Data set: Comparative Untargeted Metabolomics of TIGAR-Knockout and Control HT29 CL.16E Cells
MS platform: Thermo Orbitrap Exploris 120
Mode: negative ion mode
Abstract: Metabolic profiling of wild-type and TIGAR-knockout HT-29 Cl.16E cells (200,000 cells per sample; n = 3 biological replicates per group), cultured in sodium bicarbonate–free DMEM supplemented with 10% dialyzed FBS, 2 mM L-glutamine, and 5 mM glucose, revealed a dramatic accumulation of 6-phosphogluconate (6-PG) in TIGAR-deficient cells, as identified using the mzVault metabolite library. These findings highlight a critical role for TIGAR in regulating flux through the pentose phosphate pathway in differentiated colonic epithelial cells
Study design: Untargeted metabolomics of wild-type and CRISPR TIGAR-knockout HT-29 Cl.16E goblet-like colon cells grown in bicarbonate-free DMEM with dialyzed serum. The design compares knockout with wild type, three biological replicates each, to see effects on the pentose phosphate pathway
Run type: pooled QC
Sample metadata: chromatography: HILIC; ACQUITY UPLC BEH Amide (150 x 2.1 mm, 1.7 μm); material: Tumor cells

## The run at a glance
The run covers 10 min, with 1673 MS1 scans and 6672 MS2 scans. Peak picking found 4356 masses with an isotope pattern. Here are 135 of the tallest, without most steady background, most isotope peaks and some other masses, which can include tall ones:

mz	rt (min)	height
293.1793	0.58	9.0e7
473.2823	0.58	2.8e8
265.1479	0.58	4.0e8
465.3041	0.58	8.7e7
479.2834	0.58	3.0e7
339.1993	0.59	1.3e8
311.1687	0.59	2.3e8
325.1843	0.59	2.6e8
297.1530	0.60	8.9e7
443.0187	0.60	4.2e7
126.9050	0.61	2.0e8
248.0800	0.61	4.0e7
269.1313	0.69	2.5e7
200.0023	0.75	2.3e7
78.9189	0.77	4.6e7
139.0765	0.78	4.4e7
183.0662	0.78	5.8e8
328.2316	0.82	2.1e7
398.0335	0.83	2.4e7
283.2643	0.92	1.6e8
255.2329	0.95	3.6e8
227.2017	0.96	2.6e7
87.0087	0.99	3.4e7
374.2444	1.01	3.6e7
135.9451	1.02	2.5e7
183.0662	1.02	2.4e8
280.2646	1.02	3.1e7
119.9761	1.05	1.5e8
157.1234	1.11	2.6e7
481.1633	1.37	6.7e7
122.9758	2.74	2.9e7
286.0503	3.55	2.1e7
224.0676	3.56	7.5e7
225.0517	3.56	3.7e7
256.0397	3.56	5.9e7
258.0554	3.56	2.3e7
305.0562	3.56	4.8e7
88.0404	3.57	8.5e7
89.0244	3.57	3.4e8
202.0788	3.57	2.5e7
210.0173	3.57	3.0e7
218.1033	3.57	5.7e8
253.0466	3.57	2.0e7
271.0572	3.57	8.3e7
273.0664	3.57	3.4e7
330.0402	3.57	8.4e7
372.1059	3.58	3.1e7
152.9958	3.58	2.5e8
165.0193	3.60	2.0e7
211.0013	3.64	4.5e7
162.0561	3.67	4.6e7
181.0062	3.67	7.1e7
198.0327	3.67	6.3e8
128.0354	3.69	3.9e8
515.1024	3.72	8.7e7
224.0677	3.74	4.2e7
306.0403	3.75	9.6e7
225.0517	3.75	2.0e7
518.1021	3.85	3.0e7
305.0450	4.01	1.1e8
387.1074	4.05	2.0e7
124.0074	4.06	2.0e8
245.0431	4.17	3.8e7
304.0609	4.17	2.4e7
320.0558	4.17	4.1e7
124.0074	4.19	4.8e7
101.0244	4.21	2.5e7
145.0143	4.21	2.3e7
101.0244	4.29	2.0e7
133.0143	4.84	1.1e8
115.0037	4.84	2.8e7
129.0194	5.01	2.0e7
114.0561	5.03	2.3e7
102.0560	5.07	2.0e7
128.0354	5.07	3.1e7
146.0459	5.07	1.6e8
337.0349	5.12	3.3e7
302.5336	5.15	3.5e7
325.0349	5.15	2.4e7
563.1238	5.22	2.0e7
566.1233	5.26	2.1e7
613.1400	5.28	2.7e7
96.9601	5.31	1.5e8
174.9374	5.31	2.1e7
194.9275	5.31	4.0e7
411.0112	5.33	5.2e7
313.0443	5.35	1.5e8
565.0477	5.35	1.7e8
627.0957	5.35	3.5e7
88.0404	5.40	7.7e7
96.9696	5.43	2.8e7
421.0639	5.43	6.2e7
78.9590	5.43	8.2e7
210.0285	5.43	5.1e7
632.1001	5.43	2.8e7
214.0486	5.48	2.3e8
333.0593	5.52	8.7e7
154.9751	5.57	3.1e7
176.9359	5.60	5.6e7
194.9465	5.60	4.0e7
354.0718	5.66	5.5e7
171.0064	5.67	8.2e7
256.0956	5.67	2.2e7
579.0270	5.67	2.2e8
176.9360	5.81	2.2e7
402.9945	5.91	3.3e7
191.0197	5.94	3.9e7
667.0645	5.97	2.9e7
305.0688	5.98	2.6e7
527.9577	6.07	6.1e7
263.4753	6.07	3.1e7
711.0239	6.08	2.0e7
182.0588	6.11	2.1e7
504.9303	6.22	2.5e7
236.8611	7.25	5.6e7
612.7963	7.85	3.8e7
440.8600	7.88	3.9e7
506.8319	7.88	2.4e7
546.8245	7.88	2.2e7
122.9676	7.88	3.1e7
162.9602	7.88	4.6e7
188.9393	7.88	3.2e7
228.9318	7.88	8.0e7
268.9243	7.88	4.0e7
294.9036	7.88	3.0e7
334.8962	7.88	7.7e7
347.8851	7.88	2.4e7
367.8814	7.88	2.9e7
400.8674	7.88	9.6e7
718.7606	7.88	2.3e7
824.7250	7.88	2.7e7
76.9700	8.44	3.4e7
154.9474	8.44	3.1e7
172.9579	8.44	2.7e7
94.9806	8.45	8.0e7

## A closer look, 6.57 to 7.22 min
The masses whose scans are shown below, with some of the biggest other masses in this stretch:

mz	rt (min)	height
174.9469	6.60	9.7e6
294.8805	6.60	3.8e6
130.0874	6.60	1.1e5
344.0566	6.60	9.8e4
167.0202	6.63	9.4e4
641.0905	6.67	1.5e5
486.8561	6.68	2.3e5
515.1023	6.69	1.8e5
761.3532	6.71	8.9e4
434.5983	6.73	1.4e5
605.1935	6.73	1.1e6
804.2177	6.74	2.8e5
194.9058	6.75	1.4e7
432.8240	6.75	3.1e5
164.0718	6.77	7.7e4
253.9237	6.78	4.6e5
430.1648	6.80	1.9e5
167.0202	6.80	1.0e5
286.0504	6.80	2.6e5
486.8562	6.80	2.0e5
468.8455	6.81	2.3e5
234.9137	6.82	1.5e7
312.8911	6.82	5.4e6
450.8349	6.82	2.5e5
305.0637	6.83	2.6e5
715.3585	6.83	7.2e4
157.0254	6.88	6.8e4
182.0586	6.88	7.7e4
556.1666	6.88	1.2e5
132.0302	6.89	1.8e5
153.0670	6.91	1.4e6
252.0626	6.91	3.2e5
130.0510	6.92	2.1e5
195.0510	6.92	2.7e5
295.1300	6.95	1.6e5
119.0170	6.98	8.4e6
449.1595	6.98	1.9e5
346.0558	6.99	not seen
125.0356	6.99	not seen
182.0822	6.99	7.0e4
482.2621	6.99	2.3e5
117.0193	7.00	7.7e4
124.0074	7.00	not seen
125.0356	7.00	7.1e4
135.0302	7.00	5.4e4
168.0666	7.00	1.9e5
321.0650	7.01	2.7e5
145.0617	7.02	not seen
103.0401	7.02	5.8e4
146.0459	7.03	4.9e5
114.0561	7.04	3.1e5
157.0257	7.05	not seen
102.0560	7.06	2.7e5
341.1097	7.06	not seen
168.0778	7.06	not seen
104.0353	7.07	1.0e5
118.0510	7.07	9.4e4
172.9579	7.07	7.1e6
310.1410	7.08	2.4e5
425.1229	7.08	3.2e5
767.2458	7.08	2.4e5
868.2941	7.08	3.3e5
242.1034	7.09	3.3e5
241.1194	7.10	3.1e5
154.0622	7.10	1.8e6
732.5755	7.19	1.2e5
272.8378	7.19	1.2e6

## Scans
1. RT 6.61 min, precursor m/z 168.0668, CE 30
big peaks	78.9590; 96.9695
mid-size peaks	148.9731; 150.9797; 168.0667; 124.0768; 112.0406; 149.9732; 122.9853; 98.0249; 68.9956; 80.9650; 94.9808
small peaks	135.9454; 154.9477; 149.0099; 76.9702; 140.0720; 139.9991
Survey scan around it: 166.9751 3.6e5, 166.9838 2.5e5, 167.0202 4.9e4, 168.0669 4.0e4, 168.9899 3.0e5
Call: Reads as inorganic or metal-containing ion. A better scan would help confirm this.

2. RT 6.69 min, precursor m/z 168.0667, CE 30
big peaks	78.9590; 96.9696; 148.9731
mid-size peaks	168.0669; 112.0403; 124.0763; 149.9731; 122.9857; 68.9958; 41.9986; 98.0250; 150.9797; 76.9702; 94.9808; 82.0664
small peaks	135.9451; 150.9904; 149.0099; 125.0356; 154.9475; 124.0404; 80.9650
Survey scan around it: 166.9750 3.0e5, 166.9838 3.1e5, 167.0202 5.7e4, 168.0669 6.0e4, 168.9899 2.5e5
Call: Reads as inorganic or metal-containing ion.

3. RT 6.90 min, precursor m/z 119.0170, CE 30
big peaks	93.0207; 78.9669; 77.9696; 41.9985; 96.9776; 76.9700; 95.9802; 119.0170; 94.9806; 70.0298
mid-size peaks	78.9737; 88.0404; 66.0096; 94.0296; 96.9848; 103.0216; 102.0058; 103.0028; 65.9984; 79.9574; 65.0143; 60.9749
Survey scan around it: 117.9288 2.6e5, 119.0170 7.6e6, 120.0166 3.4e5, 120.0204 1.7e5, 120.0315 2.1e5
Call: Precursor loses C3H6 to 76.9700. No formula scored well. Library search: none.

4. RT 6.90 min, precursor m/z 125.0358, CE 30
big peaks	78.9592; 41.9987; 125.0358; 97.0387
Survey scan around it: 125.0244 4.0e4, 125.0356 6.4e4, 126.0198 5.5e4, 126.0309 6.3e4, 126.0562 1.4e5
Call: C5H5N2O2-; most likely C5H6N2O2 as [M-H]-. No structure assigned.

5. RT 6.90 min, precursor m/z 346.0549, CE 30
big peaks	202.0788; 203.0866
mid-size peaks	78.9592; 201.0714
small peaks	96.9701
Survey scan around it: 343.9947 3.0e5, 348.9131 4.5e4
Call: Tentative composition C10H13N5O7P-. Some main peaks are unassigned, so the spectrum may be mixed.

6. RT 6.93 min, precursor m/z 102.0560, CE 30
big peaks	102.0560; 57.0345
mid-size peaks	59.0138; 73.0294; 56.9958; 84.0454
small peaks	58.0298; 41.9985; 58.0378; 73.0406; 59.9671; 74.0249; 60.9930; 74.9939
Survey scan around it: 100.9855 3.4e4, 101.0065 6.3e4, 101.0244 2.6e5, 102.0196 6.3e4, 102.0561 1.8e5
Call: The ion is C4H8NO2-.

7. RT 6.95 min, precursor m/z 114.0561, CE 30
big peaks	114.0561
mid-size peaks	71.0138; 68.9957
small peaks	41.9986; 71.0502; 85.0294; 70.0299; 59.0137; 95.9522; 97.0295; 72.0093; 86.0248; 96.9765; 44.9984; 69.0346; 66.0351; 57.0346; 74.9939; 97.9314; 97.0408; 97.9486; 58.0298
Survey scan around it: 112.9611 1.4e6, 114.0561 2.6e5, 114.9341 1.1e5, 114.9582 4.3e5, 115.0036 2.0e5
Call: Assigned ions: 85.0294 C4H5O2-, 71.0502 C4H7O-, 71.0138 C3H3O2-, 41.9986 CNO-. The ion is C5H8NO2-.

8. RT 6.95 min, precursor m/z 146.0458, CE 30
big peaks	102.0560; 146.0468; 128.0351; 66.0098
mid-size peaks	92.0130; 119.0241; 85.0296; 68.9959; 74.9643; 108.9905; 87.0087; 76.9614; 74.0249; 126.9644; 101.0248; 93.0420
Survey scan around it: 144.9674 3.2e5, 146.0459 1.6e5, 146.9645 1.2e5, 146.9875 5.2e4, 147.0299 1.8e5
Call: The ion is C5H8NO4-.

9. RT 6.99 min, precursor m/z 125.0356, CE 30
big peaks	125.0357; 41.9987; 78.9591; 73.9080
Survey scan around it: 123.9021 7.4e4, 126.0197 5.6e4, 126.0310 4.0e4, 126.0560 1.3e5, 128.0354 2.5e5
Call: The ion is C5H5N2O2-. A better scan would help confirm this.

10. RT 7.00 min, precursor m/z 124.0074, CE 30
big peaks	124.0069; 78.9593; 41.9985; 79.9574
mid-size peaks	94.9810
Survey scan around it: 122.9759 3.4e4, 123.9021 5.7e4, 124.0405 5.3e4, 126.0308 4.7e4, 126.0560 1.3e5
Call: Tentative composition C2H6NO3S-.

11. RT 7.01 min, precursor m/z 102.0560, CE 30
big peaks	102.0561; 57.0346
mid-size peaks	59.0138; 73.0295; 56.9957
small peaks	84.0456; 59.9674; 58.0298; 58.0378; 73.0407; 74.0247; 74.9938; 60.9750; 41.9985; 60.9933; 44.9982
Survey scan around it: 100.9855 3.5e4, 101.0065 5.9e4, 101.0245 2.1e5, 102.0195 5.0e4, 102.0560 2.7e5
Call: The ion is C4H8NO2-.

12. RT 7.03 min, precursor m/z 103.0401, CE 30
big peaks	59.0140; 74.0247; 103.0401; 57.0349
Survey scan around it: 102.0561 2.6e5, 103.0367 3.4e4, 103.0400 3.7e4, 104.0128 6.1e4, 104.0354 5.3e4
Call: Fragment formulas: 59.0140 C2H3O2-, 57.0349 C3H5O-. The ion is C4H7O3-.

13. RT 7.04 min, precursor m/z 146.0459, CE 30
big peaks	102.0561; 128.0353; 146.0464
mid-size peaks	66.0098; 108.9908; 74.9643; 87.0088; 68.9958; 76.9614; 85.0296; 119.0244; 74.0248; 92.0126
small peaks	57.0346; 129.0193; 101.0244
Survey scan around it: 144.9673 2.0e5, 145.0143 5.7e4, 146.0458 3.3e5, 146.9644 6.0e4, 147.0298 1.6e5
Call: The ion is C5H8NO4-.

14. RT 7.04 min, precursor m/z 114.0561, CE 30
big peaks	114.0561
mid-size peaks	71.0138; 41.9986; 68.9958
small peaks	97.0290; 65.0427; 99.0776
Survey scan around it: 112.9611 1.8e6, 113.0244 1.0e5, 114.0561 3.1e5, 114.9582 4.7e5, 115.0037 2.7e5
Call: Peaks explained: 71.0138 C3H3O2-, 41.9986 CNO-. The ion is C5H8NO2-.

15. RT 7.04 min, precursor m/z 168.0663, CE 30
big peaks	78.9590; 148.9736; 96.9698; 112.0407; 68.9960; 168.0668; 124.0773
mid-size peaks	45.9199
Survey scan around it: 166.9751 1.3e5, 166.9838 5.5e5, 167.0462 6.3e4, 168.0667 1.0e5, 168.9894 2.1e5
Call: Reads as inorganic or metal-containing ion.

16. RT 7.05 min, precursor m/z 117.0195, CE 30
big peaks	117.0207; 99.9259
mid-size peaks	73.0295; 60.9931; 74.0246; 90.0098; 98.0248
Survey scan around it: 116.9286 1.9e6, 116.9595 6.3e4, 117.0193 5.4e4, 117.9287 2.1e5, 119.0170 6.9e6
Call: Precursor loses CO2 to 73.0295. The ion is C4H5O4-. The spectrum may be mixed.

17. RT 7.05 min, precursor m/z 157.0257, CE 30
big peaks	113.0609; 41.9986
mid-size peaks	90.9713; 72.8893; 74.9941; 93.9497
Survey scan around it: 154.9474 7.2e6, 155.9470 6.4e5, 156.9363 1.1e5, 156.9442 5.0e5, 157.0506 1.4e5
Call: Tentative composition C5H5N2O4-. A better scan would help confirm this.

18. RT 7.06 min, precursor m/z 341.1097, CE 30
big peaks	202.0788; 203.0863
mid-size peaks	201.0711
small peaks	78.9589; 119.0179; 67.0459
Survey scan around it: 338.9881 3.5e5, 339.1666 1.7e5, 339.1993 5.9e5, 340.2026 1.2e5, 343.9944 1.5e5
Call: Tentative formulas, best first: C15H22N2O3PS-, score 0.64. Top candidate: [M-H]- of C15H23N2O3PS. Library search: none.

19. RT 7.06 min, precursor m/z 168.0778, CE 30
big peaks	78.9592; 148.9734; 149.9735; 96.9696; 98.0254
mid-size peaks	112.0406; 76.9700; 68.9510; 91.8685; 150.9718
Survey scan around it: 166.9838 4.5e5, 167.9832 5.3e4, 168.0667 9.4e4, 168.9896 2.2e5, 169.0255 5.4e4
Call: Fragment formulas: 112.0406 C5H6NO2-, 98.0254 C4H4NO2-. Tentative composition C7H10N3O2-. Some main peaks are unassigned, so the spectrum may be mixed.

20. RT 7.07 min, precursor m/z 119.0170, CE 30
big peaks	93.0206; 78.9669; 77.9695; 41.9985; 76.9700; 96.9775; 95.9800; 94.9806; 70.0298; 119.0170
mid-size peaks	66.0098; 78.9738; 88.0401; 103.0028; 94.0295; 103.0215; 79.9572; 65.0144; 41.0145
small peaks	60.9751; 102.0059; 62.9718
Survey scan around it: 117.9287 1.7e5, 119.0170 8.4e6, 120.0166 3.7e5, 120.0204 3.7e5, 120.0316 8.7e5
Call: Precursor loses C3H6 to 76.9700. No formula scored well. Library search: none.

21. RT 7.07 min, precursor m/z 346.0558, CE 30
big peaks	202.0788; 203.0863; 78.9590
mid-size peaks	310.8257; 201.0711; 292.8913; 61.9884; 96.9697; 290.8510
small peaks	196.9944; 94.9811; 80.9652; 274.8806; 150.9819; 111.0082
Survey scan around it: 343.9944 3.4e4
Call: Tentative composition C10H13N5O7P-. Some main peaks are unassigned, so the spectrum may be mixed.

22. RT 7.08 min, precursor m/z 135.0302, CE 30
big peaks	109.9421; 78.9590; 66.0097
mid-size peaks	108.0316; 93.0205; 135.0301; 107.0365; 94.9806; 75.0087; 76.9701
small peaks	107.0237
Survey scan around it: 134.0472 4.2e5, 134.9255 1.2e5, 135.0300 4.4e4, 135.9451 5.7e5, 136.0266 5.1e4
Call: The ion is C4H7O5-. A better scan would help confirm this. The spectrum may be mixed.

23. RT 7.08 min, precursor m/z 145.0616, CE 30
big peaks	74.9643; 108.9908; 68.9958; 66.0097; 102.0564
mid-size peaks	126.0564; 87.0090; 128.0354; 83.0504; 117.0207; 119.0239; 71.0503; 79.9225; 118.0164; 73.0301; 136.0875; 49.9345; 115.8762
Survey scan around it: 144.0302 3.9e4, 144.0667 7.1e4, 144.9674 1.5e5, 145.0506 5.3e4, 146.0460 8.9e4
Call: Precursor loses NH3 to 128.0354, HNCO to 102.0564. Fragment formulas: 102.0564 C4H8NO2-, 87.0090 C3H3O3-. C5H9N2O3-; most likely C5H10N2O3 as [M-H]-. No structure assigned.

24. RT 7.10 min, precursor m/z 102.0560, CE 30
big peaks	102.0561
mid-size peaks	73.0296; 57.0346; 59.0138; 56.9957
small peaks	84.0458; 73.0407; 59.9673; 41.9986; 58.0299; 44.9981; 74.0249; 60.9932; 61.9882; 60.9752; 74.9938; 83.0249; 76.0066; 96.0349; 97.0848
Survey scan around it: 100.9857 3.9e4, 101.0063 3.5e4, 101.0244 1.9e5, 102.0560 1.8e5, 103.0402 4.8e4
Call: C4H8NO2-; most likely C4H9NO2 as [M-H]-. No structure assigned.
Chance of each structure for C4H9NO2 [M-H]-: gamma-Aminobutyric acid, NCCCC(=O)O: 0.15; 2-hydroxybutanamide, CCC(O)C(N)=O: 0.06; none of these: 0.79

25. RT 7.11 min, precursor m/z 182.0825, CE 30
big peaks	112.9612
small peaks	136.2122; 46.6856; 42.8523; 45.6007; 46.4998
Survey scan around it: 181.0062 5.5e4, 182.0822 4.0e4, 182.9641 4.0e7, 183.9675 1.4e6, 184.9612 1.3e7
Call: Tentative composition C9H12NO3-. This ion alone may not settle the call. Some main peaks are unassigned, so the spectrum may be mixed. The spectrum may be mixed.

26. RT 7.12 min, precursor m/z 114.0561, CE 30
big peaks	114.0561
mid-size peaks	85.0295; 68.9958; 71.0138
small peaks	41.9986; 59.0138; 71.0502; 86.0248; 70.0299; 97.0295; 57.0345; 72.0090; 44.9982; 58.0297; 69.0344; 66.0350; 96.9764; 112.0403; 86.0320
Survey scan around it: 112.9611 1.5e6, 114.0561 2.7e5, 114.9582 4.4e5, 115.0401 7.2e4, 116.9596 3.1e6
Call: The ion is C5H8NO2-.

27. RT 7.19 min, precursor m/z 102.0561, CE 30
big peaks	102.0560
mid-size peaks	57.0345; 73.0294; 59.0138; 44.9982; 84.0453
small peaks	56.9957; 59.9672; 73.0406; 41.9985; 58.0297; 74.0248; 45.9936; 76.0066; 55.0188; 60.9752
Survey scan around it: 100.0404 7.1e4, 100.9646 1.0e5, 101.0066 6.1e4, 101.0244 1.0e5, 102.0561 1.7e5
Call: The ion is C4H8NO2-.

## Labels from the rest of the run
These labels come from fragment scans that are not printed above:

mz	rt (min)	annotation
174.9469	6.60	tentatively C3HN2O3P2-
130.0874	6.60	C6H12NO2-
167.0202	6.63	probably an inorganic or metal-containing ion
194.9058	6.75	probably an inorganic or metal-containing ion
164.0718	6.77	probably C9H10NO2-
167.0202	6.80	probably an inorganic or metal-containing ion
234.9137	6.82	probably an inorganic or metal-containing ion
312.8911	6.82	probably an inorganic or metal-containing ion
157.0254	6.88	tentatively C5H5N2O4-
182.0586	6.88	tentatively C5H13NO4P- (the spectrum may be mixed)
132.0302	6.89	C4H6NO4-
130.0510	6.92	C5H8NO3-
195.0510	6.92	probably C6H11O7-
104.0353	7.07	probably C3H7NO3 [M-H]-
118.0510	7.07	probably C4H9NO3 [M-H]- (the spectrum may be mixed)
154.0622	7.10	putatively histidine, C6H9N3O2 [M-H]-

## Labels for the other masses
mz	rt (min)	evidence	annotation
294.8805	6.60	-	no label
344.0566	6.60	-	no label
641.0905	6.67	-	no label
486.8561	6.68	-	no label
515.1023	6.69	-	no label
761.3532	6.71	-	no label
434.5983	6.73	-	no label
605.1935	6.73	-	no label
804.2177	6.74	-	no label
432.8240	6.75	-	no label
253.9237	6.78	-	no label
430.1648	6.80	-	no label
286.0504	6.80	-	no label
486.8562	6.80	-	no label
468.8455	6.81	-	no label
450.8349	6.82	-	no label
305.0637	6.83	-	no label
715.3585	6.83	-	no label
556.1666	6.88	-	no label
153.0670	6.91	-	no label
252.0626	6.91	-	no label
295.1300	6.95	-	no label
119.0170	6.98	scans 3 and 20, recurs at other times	no label (perhaps background, or a peak's tail)
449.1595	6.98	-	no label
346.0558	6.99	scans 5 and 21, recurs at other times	tentatively C10H13N5O7P- (the spectrum may be mixed) (not in the survey scan, so doubtful) (perhaps background, or a peak's tail)
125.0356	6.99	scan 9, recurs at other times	probably C5H5N2O2- (not in the survey scan, so doubtful) (perhaps background, or a peak's tail)
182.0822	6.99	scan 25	tentatively C9H12NO3- (the spectrum may be mixed)
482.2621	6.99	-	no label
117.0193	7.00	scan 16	probably C4H5O4- (the spectrum may be mixed)
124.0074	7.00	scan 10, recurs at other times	tentatively C2H6NO3S- (not in the survey scan, so doubtful) (perhaps background, or a peak's tail)
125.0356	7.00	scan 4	probably C5H6N2O2 [M-H]-
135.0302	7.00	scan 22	probably C4H7O5- (the spectrum may be mixed)
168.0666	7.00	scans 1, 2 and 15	probably an inorganic or metal-containing ion
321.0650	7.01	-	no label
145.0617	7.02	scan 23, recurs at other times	probably C5H10N2O3 [M-H]- (not in the survey scan, so doubtful) (perhaps background, or a peak's tail)
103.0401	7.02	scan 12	C4H7O3-
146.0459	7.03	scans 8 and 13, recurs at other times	C5H8NO4- (perhaps background, or a peak's tail)
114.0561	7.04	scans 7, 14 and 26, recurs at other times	C5H8NO2- (perhaps background, or a peak's tail)
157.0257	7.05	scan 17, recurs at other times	tentatively C5H5N2O4- (not in the survey scan, so doubtful) (perhaps background, or a peak's tail)
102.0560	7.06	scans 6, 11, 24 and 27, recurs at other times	probably C4H9NO2 [M-H]- (perhaps background, or a peak's tail)
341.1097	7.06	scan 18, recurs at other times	no label (perhaps background, or a peak's tail)
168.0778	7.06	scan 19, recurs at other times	tentatively C7H10N3O2- (the spectrum may be mixed) (not in the survey scan, so doubtful) (perhaps background, or a peak's tail)
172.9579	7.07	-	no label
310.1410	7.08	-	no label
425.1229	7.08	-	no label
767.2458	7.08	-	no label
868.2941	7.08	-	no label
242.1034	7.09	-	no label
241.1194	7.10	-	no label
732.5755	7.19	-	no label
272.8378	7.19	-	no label